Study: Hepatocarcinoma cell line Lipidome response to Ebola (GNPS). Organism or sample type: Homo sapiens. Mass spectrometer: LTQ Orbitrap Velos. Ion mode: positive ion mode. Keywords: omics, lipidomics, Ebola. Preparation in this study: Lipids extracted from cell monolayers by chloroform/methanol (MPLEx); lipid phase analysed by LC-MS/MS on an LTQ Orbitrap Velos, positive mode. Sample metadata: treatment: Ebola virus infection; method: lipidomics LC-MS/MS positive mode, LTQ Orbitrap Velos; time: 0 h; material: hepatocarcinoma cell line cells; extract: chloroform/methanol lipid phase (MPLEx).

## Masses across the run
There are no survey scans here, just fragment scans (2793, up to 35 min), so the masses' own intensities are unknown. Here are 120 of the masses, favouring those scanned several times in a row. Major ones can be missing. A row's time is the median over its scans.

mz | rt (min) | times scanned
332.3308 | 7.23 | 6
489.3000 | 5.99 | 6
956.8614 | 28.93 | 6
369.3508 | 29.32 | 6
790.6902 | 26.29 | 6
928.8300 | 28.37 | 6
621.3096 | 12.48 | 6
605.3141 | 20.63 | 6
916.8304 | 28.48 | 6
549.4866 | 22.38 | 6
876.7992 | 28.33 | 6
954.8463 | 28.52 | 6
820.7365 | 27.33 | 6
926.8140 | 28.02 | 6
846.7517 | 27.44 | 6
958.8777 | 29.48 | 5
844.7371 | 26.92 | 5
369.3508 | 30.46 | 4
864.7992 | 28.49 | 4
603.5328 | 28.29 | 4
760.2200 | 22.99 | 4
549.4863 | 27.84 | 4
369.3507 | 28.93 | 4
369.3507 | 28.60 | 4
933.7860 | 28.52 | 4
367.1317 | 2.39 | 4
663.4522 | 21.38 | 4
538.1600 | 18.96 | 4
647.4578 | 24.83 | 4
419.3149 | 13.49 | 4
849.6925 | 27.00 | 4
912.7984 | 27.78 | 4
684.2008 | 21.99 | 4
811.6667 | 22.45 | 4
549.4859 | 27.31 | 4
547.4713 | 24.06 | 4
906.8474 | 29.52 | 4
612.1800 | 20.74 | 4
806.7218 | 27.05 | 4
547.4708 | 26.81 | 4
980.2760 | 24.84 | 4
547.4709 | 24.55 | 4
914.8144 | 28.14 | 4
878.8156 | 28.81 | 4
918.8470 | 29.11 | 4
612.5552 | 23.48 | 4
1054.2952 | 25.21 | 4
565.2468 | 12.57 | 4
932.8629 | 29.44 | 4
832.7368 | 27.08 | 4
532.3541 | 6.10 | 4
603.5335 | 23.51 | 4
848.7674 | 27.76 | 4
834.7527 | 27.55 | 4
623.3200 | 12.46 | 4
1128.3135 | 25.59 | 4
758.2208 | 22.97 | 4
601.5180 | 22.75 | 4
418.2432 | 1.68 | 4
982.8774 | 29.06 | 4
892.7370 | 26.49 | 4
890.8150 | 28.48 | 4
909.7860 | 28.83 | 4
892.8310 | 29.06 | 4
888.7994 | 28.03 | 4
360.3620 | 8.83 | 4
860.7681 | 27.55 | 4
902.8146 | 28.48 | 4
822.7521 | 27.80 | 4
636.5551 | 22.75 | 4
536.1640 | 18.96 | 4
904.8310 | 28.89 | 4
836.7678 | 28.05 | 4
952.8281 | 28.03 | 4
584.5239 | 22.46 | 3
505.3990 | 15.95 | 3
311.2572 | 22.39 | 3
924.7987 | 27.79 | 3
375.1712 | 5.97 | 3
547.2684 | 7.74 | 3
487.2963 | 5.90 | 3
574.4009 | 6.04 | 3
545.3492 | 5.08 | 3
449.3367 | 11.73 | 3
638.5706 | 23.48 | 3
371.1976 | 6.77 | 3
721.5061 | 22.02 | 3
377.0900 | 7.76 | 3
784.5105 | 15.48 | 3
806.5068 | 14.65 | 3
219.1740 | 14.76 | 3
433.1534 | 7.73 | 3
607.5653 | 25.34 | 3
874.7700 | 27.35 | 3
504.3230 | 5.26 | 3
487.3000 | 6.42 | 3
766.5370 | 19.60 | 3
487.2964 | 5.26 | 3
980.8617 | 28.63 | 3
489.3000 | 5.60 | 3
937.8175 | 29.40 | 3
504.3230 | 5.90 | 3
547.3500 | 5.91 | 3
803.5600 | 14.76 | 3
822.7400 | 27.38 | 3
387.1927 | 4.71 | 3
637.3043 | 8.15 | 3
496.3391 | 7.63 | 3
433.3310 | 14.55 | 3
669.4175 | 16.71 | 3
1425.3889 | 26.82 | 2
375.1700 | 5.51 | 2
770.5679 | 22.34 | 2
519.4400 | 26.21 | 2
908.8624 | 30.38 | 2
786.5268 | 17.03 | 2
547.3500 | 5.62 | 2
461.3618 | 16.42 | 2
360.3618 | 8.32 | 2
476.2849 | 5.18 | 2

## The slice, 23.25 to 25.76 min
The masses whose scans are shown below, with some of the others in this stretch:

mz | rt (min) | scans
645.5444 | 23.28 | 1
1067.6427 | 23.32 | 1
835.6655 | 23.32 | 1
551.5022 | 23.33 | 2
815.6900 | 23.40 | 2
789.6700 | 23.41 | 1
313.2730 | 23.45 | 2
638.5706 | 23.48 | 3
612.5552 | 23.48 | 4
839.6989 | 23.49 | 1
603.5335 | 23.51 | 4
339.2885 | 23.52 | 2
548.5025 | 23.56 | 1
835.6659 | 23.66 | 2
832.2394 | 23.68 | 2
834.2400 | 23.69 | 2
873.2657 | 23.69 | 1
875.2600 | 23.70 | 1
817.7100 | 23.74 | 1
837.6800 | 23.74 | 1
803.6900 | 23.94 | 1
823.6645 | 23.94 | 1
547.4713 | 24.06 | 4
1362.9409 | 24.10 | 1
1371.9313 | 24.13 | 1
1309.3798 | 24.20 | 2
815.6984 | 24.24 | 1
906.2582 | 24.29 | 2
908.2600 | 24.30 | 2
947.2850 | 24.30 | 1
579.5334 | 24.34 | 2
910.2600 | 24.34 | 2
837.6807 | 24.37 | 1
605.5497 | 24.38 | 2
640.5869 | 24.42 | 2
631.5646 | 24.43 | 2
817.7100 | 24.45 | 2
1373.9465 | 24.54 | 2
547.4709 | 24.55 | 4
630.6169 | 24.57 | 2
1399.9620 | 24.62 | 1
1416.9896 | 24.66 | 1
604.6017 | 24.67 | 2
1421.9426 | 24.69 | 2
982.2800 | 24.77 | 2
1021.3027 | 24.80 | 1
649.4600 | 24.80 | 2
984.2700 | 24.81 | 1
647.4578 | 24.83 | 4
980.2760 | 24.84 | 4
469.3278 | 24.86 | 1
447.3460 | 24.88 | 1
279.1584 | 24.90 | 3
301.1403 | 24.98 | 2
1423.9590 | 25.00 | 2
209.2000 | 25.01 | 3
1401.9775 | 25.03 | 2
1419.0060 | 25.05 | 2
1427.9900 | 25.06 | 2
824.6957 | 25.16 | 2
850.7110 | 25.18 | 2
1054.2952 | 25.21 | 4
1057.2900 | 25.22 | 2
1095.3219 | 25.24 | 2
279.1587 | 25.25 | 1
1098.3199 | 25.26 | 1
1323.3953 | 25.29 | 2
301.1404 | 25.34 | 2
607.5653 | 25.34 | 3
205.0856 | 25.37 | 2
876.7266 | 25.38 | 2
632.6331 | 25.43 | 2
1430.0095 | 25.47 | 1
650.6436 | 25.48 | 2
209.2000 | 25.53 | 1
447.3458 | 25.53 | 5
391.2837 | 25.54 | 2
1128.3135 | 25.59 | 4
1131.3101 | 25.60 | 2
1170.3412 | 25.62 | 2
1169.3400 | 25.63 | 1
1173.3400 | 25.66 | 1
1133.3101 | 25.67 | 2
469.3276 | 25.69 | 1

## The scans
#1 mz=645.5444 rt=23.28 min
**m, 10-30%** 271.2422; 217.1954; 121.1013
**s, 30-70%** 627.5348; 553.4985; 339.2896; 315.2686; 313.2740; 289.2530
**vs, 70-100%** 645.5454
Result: C41H73O5+; most likely C41H72O5 as [M+H]+. No structure assigned. Likely class: Glycerolipids.
Peak formulas, by exact mass: 121.1013: C9H13+ | 217.1954: C16H25+ | 271.2422: C20H31+ | 289.2530: C20H33O+ | 313.2740: C19H37O3+ | 315.2686: C22H35O+ | 339.2896: C21H39O3+ | 553.4985: C38H65O2+ (loss of C3H8O3) | 627.5348: C41H71O4+ (loss of H2O) | 645.5454: C41H73O5+ (precursor)

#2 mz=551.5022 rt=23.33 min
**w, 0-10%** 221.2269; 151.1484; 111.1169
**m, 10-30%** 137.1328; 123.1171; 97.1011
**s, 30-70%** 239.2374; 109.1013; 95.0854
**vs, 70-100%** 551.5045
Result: The ion is C35H67O4+. Likely class: Glycerolipids.
Peak formulas, by exact mass: 95.0854: C7H11+ | 97.1011: C7H13+ | 109.1013: C8H13+ | 111.1169: C8H15+ | 123.1171: C9H15+ | 137.1328: C10H17+ | 151.1484: C11H19+ | 221.2269: C16H29+ | 239.2374: C16H31O+ | 551.5045: C35H67O4+ (precursor)

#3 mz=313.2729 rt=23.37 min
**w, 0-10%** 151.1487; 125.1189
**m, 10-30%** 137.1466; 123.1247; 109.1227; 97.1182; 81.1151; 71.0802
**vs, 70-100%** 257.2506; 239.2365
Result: C19H37O3+; most likely C19H36O3 as [M+H]+. No structure assigned. Some main peaks are unassigned, so the spectrum may be mixed.

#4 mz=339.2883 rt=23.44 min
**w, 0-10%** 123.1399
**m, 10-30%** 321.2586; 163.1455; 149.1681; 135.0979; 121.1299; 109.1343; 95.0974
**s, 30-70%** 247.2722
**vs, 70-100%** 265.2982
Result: Best ion formula, uncertain: C21H39O3+. A better scan would help confirm this. Some main peaks are unassigned, so the spectrum may be mixed.

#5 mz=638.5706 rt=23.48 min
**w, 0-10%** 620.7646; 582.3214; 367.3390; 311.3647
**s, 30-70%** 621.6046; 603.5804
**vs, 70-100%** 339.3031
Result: Reads as inorganic or metal-containing ion.

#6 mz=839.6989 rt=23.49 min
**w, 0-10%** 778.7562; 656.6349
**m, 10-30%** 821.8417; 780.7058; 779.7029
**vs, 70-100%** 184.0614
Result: The ion is C49H96N2O6P+. A better scan would help confirm this.

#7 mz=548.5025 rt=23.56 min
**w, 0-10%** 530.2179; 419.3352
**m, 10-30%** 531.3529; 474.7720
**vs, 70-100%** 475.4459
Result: The ion is C35H66NO3+. A better scan would help confirm this. Some main peaks are unassigned, so the spectrum may be mixed.

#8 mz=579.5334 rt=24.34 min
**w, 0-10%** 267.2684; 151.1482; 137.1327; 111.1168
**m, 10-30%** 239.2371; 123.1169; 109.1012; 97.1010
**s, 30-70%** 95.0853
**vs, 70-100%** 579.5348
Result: The ion is C37H71O4+. Likely class: Glycerolipids.
Peak formulas, by exact mass: 95.0853: C7H11+ | 97.1010: C7H13+ | 109.1012: C8H13+ | 111.1168: C8H15+ | 123.1169: C9H15+ | 137.1327: C10H17+ | 151.1482: C11H19+ | 239.2371: C16H31O+ | 267.2684: C18H35O+ | 579.5348: C37H71O4+ (precursor)

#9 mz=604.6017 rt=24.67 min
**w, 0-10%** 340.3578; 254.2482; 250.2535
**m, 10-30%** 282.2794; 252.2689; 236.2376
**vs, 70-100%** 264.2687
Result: ceramide; Cer 18:1;O2/22:0; C40H79NO3; [M+H-H2O]+. Double-bond positions are not determined.
Peak formulas, by exact mass: 236.2376: C16H30N+ | 252.2689: C17H34N+ | 264.2687: C18H34N+ | 282.2794: C18H36NO+

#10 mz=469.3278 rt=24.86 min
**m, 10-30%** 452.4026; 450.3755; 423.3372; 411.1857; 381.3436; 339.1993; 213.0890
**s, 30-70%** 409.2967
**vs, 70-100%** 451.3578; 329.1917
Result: Best ion formula, uncertain: C28H46NaO4+. Another ion of the same compound would help confirm this.

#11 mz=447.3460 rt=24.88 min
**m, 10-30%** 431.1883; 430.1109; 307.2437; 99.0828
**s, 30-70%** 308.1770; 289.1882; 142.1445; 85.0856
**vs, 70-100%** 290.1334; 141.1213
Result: Best ion formula, uncertain: C28H47O4+. Some main peaks are unassigned, so the spectrum may be mixed.

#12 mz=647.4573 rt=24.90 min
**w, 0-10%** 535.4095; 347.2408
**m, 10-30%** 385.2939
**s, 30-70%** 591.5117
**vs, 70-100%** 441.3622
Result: Best ion formula, uncertain: C42H64O3P+. A better scan would help confirm this.

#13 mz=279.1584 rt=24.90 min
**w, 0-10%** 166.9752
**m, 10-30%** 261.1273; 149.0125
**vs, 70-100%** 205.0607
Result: Best ion formula, uncertain: C16H23O4+. A better scan would help confirm this. Some main peaks are unassigned, so the spectrum may be mixed.

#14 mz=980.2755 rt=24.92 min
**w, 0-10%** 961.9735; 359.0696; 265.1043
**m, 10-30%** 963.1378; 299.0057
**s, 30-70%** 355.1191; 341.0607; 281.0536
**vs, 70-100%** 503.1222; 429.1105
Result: Reads as siloxane background ion. A better scan would help confirm this.

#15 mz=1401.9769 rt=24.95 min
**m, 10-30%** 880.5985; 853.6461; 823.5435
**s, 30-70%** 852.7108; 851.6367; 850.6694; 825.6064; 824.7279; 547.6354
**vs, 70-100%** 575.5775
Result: Best ion formula, uncertain: C77H143O17P2+. Another ion of the same compound would help confirm this. Some main peaks are unassigned, so the spectrum may be mixed.

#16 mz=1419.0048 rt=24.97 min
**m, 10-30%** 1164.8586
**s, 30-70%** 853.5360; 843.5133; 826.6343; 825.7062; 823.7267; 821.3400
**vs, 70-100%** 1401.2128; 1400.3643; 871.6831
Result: Best ion formula, uncertain: C77H146NO17P2+. Another ion of the same compound would help confirm this. Some main peaks are unassigned, so the spectrum may be mixed.

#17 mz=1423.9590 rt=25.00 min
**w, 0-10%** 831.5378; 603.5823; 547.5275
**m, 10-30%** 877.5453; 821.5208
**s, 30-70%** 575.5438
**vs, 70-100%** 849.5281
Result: Best ion formula, uncertain: C77H142NaO17P2+. A better scan would help confirm this. Some main peaks are unassigned, so the spectrum may be mixed.

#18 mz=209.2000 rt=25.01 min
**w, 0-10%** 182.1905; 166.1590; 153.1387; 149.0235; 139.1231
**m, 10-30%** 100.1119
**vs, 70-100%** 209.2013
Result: C13H25N2+; most likely C13H24N2 as [M+H]+. No structure assigned.
Peak formulas, by exact mass: 100.1119: C6H14N+ | 139.1231: C8H15N2+ (loss of C5H10) | 153.1387: C9H17N2+ (loss of C4H8) | 166.1590: C11H20N+ (loss of C2H5N) | 182.1905: C12H24N+ (loss of HCN) | 209.2013: C13H25N2+ (precursor)

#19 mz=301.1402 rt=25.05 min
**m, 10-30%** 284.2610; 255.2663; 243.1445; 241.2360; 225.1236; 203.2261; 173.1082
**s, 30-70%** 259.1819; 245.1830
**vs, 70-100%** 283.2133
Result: Best ion formula, uncertain: C16H22NaO4+. A better scan would help confirm this. Some main peaks are unassigned, so the spectrum may be mixed.

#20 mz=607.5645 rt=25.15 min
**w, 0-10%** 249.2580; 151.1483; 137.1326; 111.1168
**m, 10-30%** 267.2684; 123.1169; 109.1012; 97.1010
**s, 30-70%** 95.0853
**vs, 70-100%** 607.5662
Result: The ion is C39H75O4+. Likely class: Glycerolipids.
Peak formulas, by exact mass: 95.0853: C7H11+ | 97.1010: C7H13+ | 109.1012: C8H13+ | 111.1168: C8H15+ | 123.1169: C9H15+ | 137.1326: C10H17+ | 151.1483: C11H19+ | 249.2580: C18H33+ | 267.2684: C18H35O+ | 607.5662: C39H75O4+ (precursor)

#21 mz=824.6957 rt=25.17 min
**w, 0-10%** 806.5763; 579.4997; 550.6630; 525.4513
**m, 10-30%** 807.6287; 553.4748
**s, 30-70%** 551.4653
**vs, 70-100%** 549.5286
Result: Best ion formula, uncertain: C49H94NO8+. A better scan would help confirm this.

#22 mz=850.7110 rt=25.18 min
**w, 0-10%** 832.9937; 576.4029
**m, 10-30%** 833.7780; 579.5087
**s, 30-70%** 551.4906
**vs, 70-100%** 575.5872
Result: Best ion formula, uncertain: C51H96NO8+. A better scan would help confirm this.

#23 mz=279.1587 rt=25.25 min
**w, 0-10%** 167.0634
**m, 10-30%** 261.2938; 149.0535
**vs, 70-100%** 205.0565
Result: The ion is C16H23O4+. A better scan would help confirm this. Some main peaks are unassigned, so the spectrum may be mixed.

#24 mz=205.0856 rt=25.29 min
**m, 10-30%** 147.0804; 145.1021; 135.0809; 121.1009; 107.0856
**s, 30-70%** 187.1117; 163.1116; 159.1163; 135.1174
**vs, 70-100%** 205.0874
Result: Best ion formula, uncertain: C12H13O3+. A better scan would help confirm this.

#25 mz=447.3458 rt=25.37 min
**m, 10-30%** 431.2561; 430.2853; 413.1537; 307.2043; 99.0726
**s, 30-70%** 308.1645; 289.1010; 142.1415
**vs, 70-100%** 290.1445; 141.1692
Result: Best ion formula, uncertain: C28H47O4+. A better scan would help confirm this. Some main peaks are unassigned, so the spectrum may be mixed.

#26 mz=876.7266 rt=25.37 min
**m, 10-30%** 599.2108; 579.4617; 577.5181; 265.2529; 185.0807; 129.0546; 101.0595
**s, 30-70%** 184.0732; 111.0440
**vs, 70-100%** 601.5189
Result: Fragments with one fitting formula: 129.0546 C6H9O3+, 111.0440 C6H7O2+, 101.0595 C5H9O2+. Formula: undetermined. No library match.

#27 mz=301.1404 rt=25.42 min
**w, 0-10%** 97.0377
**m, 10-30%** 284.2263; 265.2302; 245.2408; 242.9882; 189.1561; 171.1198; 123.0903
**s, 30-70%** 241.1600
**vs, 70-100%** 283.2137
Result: The ion is C16H22NaO4+. Another ion of the same compound would help confirm this. Some main peaks are unassigned, so the spectrum may be mixed.

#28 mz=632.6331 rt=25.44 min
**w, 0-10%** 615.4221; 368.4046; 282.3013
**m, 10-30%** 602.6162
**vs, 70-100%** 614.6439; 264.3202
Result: The ion is C42H82NO2+. A better scan would help confirm this. Some main peaks are unassigned, so the spectrum may be mixed.

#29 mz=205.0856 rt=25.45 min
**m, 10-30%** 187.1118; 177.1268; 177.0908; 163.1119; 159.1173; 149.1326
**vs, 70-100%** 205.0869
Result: Best ion formula, uncertain: C12H13O3+. A better scan would help confirm this.

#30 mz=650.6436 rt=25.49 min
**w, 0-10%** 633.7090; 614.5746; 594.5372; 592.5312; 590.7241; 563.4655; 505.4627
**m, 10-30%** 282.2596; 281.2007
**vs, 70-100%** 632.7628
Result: Best ion formula, uncertain: C42H84NO3+. A better scan would help confirm this.

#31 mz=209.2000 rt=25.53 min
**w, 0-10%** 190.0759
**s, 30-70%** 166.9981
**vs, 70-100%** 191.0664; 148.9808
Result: Best ion formula, uncertain: C13H25N2+. A better scan would help confirm this. Some main peaks are unassigned, so the spectrum may be mixed.

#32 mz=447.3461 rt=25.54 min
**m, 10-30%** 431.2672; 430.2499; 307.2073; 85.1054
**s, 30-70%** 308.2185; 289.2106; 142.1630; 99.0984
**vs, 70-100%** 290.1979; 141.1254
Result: Best ion formula, uncertain: C28H47O4+. A better scan would help confirm this. Some main peaks are unassigned, so the spectrum may be mixed.

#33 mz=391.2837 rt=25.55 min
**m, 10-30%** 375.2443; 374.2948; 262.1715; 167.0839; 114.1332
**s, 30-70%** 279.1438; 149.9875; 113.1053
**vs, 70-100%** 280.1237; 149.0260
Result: Best ion formula, uncertain: C24H39O4+. Some main peaks are unassigned, so the spectrum may be mixed.

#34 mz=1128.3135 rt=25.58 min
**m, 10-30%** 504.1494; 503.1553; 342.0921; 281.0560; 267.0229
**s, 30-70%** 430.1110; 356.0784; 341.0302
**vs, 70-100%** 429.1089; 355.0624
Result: Reads as siloxane background ion. A better scan would help confirm this.

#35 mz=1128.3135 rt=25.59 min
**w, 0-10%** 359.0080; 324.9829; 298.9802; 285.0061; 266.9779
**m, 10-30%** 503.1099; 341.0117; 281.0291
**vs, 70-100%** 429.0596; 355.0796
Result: Reads as siloxane background ion. A better scan would help confirm this.

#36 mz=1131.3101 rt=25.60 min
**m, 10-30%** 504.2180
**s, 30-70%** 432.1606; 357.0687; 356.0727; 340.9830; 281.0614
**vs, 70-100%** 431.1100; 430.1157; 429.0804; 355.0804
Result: Reads as siloxane background ion. A better scan would help confirm this.

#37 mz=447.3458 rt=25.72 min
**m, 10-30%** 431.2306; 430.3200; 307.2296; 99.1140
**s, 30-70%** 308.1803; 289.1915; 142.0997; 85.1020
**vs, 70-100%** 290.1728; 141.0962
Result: Precursor loses NH3 to 430.3200. Formula: undetermined. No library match.

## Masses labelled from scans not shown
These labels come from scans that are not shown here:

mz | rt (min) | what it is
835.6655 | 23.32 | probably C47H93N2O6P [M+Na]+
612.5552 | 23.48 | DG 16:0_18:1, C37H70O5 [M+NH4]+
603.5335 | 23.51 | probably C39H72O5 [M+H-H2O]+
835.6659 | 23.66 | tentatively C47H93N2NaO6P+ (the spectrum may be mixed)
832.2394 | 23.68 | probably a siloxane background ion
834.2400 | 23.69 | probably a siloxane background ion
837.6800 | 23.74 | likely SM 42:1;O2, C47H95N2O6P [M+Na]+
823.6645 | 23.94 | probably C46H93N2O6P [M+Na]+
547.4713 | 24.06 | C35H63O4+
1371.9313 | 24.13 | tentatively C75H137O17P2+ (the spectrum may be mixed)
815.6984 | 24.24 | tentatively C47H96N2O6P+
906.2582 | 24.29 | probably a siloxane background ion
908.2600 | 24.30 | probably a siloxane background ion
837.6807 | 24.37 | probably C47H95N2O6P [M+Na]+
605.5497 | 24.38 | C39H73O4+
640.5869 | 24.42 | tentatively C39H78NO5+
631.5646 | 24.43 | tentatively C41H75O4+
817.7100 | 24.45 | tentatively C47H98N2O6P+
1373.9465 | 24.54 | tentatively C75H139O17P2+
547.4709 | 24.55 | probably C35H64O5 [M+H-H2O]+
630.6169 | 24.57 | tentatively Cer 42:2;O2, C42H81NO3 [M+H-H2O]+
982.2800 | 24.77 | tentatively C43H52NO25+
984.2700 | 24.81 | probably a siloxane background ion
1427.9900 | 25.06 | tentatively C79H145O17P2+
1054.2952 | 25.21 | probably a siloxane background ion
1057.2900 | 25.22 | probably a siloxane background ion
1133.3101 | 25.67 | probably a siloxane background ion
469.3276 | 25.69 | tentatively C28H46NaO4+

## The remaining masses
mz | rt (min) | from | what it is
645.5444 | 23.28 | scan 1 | probably C41H72O5 [M+H]+
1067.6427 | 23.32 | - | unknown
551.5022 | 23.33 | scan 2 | C35H67O4+
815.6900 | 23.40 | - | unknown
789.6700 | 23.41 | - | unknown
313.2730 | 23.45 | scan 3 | probably C19H36O3 [M+H]+ (the spectrum may be mixed)
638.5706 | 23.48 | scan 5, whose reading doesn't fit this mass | unknown
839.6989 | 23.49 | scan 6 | probably C49H96N2O6P+
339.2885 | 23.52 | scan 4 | tentatively C21H39O3+ (the spectrum may be mixed)
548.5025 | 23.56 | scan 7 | probably C35H66NO3+ (the spectrum may be mixed)
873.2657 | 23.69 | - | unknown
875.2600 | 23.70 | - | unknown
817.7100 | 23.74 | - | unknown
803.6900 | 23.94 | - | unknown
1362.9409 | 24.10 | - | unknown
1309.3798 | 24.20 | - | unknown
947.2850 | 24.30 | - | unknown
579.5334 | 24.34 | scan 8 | C37H71O4+
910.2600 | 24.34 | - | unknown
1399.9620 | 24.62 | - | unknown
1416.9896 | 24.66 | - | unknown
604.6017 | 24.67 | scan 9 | Cer 18:1;O2/22:0, C40H79NO3 [M+H-H2O]+
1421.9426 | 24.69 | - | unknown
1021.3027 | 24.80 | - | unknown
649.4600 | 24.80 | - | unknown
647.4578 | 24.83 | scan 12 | tentatively C42H64O3P+
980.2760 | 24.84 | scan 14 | probably a siloxane background ion
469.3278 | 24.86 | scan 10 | tentatively C28H46NaO4+
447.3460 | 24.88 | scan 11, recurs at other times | tentatively C28H47O4+ (the spectrum may be mixed) (perhaps background, or a peak's tail)
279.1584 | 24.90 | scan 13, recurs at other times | tentatively C16H23O4+ (the spectrum may be mixed) (perhaps background, or a peak's tail)
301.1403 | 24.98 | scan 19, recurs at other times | tentatively C16H22NaO4+ (the spectrum may be mixed) (perhaps background, or a peak's tail)
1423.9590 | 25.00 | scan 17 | tentatively C77H142NaO17P2+ (the spectrum may be mixed)
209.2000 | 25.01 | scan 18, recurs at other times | probably C13H24N2 [M+H]+ (perhaps background, or a peak's tail)
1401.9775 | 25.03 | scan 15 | tentatively C77H143O17P2+ (the spectrum may be mixed)
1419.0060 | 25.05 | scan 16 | tentatively C77H146NO17P2+ (the spectrum may be mixed)
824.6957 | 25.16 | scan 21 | tentatively C49H94NO8+
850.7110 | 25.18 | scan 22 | tentatively C51H96NO8+
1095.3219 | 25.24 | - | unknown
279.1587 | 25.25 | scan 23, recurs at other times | probably C16H23O4+ (the spectrum may be mixed) (perhaps background, or a peak's tail)
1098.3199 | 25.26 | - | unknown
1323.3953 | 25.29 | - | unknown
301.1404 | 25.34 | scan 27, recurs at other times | probably C16H22NaO4+ (the spectrum may be mixed) (perhaps background, or a peak's tail)
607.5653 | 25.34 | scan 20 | C39H75O4+
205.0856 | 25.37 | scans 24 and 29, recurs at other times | tentatively C12H13O3+ (perhaps background, or a peak's tail)
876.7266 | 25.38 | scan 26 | unknown
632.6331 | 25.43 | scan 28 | probably C42H82NO2+ (the spectrum may be mixed)
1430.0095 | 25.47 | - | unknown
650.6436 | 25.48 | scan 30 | tentatively C42H84NO3+
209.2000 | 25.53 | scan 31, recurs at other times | tentatively C13H25N2+ (the spectrum may be mixed) (perhaps background, or a peak's tail)
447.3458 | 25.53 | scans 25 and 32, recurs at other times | tentatively C28H47O4+ (the spectrum may be mixed) (perhaps background, or a peak's tail)
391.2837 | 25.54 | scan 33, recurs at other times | tentatively C24H39O4+ (the spectrum may be mixed) (perhaps background, or a peak's tail)
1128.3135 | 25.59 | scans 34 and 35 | probably a siloxane background ion
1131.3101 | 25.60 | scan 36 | probably a siloxane background ion
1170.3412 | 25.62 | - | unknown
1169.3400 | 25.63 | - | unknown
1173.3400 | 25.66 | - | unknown